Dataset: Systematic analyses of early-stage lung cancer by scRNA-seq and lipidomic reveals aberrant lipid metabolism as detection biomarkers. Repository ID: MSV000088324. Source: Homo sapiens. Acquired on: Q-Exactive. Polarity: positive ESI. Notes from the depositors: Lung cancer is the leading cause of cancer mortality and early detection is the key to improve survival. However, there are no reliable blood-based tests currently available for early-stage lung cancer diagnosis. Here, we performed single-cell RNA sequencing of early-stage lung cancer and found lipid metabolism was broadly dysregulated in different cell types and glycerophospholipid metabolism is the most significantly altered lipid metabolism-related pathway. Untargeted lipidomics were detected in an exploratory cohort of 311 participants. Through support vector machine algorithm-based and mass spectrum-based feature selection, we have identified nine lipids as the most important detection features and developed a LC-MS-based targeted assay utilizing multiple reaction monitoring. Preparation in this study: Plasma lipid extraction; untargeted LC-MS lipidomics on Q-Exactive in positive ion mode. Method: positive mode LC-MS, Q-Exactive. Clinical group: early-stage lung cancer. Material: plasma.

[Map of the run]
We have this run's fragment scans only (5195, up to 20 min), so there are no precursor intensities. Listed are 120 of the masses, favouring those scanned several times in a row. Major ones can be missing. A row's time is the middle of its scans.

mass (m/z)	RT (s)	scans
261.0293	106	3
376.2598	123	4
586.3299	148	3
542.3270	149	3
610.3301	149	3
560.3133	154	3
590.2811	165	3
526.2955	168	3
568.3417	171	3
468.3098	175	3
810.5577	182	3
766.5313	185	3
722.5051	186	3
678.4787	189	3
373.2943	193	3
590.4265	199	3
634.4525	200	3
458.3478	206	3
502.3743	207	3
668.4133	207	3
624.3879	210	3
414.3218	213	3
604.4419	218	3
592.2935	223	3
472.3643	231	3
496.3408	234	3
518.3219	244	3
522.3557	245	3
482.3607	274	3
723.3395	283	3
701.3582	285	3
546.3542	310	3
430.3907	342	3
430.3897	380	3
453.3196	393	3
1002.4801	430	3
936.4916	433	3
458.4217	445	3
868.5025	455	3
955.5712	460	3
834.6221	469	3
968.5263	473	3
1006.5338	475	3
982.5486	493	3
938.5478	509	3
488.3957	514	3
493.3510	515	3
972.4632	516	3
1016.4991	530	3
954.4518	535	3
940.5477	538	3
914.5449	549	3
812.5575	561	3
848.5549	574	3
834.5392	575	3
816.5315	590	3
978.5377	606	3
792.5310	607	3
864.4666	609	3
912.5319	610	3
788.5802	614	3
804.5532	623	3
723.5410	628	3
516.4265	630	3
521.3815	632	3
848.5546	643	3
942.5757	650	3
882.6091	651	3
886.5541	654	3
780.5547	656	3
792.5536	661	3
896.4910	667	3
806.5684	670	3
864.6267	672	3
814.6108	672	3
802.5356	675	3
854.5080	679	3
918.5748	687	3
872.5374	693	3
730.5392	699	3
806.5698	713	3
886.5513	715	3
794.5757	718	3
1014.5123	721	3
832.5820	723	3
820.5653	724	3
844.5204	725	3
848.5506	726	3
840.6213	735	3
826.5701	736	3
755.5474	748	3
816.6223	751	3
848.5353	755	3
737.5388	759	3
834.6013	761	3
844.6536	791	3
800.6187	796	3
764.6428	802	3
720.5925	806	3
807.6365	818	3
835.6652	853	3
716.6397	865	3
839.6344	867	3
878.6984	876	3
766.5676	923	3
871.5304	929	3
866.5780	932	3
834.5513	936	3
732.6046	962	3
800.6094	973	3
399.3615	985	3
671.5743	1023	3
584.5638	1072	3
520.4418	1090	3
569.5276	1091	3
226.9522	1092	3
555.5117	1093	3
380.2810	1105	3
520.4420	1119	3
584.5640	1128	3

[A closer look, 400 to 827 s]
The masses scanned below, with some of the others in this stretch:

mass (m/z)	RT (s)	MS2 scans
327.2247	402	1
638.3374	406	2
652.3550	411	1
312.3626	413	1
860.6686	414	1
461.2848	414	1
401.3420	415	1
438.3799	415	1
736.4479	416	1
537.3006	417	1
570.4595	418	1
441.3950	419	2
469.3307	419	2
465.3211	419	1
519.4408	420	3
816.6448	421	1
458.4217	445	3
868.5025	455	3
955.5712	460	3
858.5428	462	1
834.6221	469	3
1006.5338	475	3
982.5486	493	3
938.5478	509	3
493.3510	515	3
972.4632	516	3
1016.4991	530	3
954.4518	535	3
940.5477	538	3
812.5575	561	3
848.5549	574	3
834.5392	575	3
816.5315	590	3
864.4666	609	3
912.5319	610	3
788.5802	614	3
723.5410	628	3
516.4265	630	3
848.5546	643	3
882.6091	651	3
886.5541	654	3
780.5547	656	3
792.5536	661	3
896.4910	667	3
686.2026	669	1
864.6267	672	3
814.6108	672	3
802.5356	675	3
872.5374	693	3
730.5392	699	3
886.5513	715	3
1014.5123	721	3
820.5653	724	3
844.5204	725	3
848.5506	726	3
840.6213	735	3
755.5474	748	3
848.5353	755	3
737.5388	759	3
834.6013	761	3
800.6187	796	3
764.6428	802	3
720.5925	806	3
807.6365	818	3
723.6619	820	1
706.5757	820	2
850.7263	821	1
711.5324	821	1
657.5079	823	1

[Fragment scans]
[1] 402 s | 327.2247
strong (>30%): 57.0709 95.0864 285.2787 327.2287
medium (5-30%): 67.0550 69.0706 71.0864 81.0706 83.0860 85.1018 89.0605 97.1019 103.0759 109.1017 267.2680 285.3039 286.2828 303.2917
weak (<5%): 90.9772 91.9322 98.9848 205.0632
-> By mass alone: 109.1017 C8H13+, 97.1019 C7H13+, 95.0864 C7H11+, 89.0605 C4H9O2+, 85.1018 C6H13+, 83.0860 C6H11+, 81.0706 C6H9+, 71.0864 C5H11+, 69.0706 C5H9+, 67.0550 C5H7+, 57.0709 C4H9+. Possible markers: 89.0605 (polyethylene glycol unit). No confident formula. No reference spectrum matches.

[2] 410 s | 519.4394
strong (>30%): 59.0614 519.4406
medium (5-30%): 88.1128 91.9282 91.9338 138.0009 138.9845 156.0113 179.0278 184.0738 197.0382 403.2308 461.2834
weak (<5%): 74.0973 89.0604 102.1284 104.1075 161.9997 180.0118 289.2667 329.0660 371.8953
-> The ion is C31H60NaO4+. This ion alone may not settle the call.

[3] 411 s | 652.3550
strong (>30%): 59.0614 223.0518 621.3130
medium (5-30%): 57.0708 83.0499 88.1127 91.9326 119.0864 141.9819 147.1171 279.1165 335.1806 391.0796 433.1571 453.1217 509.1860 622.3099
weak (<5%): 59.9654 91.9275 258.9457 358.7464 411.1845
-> Precursor loses CH5N to 621.3130. By mass alone: 119.0864 C9H11+, 88.1127 C5H14N+, 59.0614 C2H7N2+, 57.0708 C4H9+. No confident formula. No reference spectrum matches.

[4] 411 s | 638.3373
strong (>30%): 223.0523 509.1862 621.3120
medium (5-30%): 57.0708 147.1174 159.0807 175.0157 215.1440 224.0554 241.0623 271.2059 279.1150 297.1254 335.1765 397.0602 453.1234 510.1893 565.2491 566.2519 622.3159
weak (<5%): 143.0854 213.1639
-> Tentatively CC(C)(C)c1ccc(OP2OCC3(CO2)COP(=O)(Oc2ccc(C(C)(C)C)cc2C(C)(C)C)OC3)c(C(C)(C)C)c1 (C33H50O7P2, [M+NH4]+). (p = 0.55).
Peaks: m/z 57.0708 C4H9+ | m/z 143.0854 C11H11+ | m/z 147.1174 C11H15+ | m/z 159.0807 C11H11O+ | m/z 175.0157 C6H8O4P+ | m/z 213.1639 C16H21+ | m/z 215.1440 C15H19O+ | m/z 241.0623 C11H14O4P+ | m/z 271.2059 C19H27O+ | m/z 297.1254 C15H22O4P+ | m/z 397.0602 C17H19O7P2+ | m/z 453.1234 C21H27O7P2+ | m/z 509.1862 C25H35O7P2+ | m/z 565.2491 C29H43O7P2+ | m/z 621.3120 C33H51O7P2+
Chance of each structure for C33H50O7P2 [M+NH4]+: 55% CC(C)(C)c1ccc(OP2OCC3(CO2)COP(=O)(Oc2ccc(C(C)(C)C)cc2C(C)(C)C)OC3)c(C(C)(C)C)c1 | 45% other

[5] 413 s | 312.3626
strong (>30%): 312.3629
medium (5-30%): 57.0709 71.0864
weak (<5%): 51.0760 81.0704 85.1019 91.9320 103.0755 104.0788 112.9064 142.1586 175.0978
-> Likely formula C21H45N ([M+H]+, ion C21H46N+). (p = 0.79). Class: Organonitrogen compounds.
Peaks: m/z 57.0709 C4H9+ | m/z 71.0864 C5H11+ | m/z 85.1019 C6H13+ | m/z 142.1586 C9H20N+ | m/z 312.3629 precursor

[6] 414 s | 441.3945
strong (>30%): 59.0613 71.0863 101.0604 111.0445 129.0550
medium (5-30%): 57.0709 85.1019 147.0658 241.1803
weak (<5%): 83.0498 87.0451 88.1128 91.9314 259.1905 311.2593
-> Likely formula C27H52O4 ([M+H]+, ion C27H53O4+). (p = 0.90). Class: Fatty Acyls.
Peaks: m/z 57.0709 C4H9+ | m/z 71.0863 C5H11+ | m/z 85.1019 C6H13+ | m/z 101.0604 C5H9O2+ | m/z 111.0445 C6H7O2+ | m/z 129.0550 C6H9O3+ | m/z 147.0658 C6H11O4+ | m/z 241.1803 C14H25O3+ | m/z 311.2593 C19H35O3+
Chance of each structure for C27H52O4 [M+H]+: 14% CCCCCCCCCCCCCOC(=O)CCCCC(=O)OCCCCCCCC (in silico) | 86% other

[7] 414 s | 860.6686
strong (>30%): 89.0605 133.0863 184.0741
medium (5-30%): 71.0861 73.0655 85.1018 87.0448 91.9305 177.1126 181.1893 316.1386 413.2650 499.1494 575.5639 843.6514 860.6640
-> By mass alone: 89.0605 C4H9O2+, 87.0448 C4H7O2+, 85.1018 C6H13+, 71.0861 C5H11+. Possible markers: 89.0605 (polyethylene glycol unit). No confident formula. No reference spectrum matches.

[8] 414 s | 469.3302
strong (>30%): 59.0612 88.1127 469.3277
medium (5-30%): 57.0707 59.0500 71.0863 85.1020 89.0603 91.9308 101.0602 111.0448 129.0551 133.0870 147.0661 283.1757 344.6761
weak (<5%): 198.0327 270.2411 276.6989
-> The ion is C28H46NaO4+. This ion alone may not settle the call. (p = 0.93).
Peaks: m/z 57.0707 C4H9+ | m/z 59.0500 C3H7O+ | m/z 71.0863 C5H11+ | m/z 85.1020 C6H13+ | m/z 101.0602 C5H9O2+ | m/z 111.0448 C6H7O2+ | m/z 129.0551 C6H9O3+ | m/z 147.0661 C6H11O4+ | m/z 469.3277 precursor

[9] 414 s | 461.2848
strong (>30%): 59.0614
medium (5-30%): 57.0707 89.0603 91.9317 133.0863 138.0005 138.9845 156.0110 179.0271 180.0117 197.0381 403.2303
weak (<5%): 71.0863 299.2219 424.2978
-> Best ion formula, uncertain: C25H42NaO6+. This spectrum alone may not be enough to confirm it. Much of the strong signal is not assigned to this ion.

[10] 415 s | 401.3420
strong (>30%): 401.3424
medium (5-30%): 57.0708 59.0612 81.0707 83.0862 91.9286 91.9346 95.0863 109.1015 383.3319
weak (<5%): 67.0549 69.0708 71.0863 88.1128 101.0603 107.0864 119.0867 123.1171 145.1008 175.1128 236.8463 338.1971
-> Tentatively 7-Oxocholesterol, CC(C)CCCC(C)C1CCC2C3C(=O)C=C4CC(O)CCC4(C)C3CCC12C or a related isomer (C27H44O2, [M+H]+). (p = 0.69). Class: Steroids and steroid derivatives.
Peaks: m/z 57.0708 C4H9+ | m/z 67.0549 C5H7+ | m/z 69.0708 C5H9+ | m/z 71.0863 C5H11+ | m/z 81.0707 C6H9+ | m/z 83.0862 C6H11+ | m/z 95.0863 C7H11+ | m/z 101.0603 C5H9O2+ | m/z 107.0864 C8H11+ | m/z 109.1015 C8H13+ | m/z 119.0867 C9H11+ | m/z 123.1171 C9H15+ | m/z 145.1008 C11H13+ | m/z 175.1128 C12H15O+ | m/z 383.3319 C27H43O+ | m/z 401.3424 precursor
Chance of each structure for C27H44O2 [M+H]+: 33% 7-Oxocholesterol, CC(C)CCCC(C)C1CCC2C3C(=O)C=C4CC(O)CCC4(C)C3CCC12C | 16% 7-Dehydrocholesterol 5,6-oxide, CC(C)CCCC(C)C1CCC2C3=CC4OC45CC(O)CCC5(C)C3CCC21C | 13% CC(C)CCCC(C)C1CCC2C3C(C=O)=C4CC(O)CCC4(C)C3CCC12C | 9% CC(C)CCCC(C)C1CCC2C3CCC45OC4C(=O)CCC5(C)C3CCC12C | 4% CCCCCCCCC1CCC2C3C(=O)C=C4CC(O)CCC4(C)C3CCC12C | 25% other

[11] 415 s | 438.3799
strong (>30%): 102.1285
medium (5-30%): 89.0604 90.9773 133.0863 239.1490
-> Best ion formula, uncertain: C23H52NO6+. (p = 0.76). Class: Organooxygen compounds.
Peaks: m/z 239.1490 C10H23O6+

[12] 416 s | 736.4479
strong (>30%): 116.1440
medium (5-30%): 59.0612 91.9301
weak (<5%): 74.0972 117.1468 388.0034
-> By mass alone: 116.1440 C7H18N+, 59.0612 C2H7N2+. No confident formula. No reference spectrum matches.

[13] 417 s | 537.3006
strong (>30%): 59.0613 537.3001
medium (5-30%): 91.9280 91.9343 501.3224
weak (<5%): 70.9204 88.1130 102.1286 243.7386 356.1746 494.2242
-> By mass alone: 102.1286 C6H16N+, 88.1130 C5H14N+, 59.0613 C2H7N2+. No confident formula. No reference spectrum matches.

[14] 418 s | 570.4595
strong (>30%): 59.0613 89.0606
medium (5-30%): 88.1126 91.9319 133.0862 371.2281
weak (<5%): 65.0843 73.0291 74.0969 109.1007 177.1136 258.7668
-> By mass alone: 89.0606 C4H9O2+, 88.1126 C5H14N+, 59.0613 C2H7N2+. Possible markers: 89.0606 (polyethylene glycol unit). No confident formula. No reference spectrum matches.

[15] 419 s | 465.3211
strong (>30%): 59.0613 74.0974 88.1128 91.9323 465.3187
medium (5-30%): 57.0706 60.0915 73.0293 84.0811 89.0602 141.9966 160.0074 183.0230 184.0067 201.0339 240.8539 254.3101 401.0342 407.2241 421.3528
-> Best ion formula, uncertain: C25H46NaO6+. This ion alone may not settle the call. Much of the strong signal is not assigned to this ion.

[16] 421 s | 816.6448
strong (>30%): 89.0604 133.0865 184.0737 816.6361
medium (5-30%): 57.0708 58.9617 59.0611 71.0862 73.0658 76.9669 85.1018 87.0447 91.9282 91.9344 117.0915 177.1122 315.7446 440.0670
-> By mass alone: 89.0604 C4H9O2+, 87.0447 C4H7O2+, 85.1018 C6H13+, 73.0658 C4H9O+, 71.0862 C5H11+, 59.0611 C2H7N2+, 57.0708 C4H9+. Possible markers: 89.0604 (polyethylene glycol unit). No confident formula. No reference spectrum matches.

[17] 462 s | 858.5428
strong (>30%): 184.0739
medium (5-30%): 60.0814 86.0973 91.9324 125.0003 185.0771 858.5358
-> By mass alone: 86.0973 C5H12N+, 60.0814 C3H10N+. No confident formula. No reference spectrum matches.

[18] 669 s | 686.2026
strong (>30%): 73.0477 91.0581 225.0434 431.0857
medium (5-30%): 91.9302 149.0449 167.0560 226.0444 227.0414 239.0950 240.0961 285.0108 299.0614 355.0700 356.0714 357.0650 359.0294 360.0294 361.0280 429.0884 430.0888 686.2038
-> Likely siloxane background ion. (p = 0.95)

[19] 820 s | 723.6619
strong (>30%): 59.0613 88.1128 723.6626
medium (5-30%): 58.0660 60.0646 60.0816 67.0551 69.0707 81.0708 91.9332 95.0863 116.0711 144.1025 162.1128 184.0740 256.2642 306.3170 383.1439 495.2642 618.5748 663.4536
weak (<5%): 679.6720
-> By mass alone: 116.0711 C5H10NO2+, 95.0863 C7H11+, 88.1128 C5H14N+, 81.0708 C6H9+, 69.0707 C5H9+, 67.0551 C5H7+, 60.0816 C3H10N+, 59.0613 C2H7N2+, 58.0660 C3H8N+. Ranked ion formulas (unconfirmed): C44H87N2O5+ 0.22. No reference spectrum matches.

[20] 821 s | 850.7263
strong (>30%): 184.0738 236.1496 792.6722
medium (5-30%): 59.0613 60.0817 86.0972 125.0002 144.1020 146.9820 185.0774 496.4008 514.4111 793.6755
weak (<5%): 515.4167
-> By mass alone: 86.0972 C5H12N+, 60.0817 C3H10N+, 59.0613 C2H7N2+. No confident formula. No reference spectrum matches.

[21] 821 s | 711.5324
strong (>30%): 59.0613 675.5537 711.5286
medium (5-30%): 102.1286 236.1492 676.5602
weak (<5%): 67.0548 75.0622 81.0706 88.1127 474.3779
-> By mass alone: 102.1286 C6H16N+, 59.0613 C2H7N2+. No confident formula. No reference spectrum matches.

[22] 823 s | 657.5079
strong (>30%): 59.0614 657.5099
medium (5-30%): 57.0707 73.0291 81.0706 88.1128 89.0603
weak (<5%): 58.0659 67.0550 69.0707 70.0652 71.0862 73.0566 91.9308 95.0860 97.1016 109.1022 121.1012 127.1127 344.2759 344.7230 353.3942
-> The ion is C39H70NaO6+. A better scan would help confirm this.

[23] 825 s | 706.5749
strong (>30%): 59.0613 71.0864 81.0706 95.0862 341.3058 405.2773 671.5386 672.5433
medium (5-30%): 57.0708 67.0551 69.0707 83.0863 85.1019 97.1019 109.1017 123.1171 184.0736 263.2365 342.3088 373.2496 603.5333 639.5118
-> Precursor loses H2O + NH3 to 671.5386. By mass alone: 123.1171 C9H15+, 109.1017 C8H13+, 97.1019 C7H13+, 95.0862 C7H11+, 85.1019 C6H13+, 83.0863 C6H11+, 81.0706 C6H9+, 71.0864 C5H11+, 69.0707 C5H9+, 67.0551 C5H7+, 59.0613 C2H7N2+, 57.0708 C4H9+. No confident formula. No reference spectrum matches.

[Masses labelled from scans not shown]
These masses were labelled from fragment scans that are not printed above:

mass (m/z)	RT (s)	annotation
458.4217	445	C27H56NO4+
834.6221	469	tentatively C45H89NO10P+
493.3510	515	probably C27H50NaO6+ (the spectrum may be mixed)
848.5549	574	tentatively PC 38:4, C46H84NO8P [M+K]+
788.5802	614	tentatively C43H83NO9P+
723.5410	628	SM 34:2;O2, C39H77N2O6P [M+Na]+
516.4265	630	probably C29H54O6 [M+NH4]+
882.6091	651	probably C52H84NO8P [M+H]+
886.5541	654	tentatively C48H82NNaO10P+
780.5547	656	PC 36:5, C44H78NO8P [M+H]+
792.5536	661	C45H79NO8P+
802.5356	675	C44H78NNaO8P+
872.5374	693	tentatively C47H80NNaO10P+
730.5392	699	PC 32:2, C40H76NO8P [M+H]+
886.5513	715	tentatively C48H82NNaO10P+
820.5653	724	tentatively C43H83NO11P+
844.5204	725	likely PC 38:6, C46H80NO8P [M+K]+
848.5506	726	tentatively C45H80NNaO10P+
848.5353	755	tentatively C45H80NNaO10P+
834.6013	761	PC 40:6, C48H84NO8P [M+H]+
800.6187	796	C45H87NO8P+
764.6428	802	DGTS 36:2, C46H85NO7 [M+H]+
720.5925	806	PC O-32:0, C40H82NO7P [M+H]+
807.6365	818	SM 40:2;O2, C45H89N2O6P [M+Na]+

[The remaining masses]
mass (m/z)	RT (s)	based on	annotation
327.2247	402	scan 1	unknown
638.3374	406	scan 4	tentatively CC(C)(C)c1ccc(OP2OCC3(CO2)COP(=O)(Oc2ccc(C(C)(C)C)cc2C(C)(C)C)OC3)c(C(C)(C)C)c1, C33H50O7P2 [M+NH4]+, usually a lab contaminant
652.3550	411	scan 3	unknown
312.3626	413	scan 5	probably C21H45N [M+H]+
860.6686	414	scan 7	unknown
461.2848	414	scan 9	tentatively C25H42NaO6+ (the spectrum may be mixed)
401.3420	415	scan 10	tentatively 7-Oxocholesterol or an isomer, C27H44O2 [M+H]+
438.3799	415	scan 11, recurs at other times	tentatively C23H52NO6+ (perhaps background, or a peak's tail)
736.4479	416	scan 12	unknown
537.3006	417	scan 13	unknown
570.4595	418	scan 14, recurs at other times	unknown (perhaps background, or a peak's tail)
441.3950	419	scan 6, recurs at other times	probably C27H52O4 [M+H]+ (perhaps background, or a peak's tail)
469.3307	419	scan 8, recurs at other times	probably C28H46NaO4+ (perhaps background, or a peak's tail)
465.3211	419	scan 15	tentatively C25H46NaO6+ (the spectrum may be mixed)
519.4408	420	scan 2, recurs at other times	probably C31H60NaO4+ (perhaps background, or a peak's tail)
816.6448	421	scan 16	unknown
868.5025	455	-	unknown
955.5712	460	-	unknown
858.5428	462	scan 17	unknown
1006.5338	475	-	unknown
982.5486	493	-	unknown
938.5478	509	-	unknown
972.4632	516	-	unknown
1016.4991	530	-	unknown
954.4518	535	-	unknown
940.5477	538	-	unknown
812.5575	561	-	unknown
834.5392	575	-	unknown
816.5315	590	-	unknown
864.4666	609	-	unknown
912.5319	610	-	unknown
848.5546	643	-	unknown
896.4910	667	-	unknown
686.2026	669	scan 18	probably a siloxane background ion
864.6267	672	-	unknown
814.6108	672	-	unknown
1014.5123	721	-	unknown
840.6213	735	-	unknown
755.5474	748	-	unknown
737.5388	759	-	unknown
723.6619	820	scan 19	unknown
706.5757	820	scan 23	unknown
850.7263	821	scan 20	unknown
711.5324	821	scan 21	unknown
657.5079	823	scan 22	probably C39H70NaO6+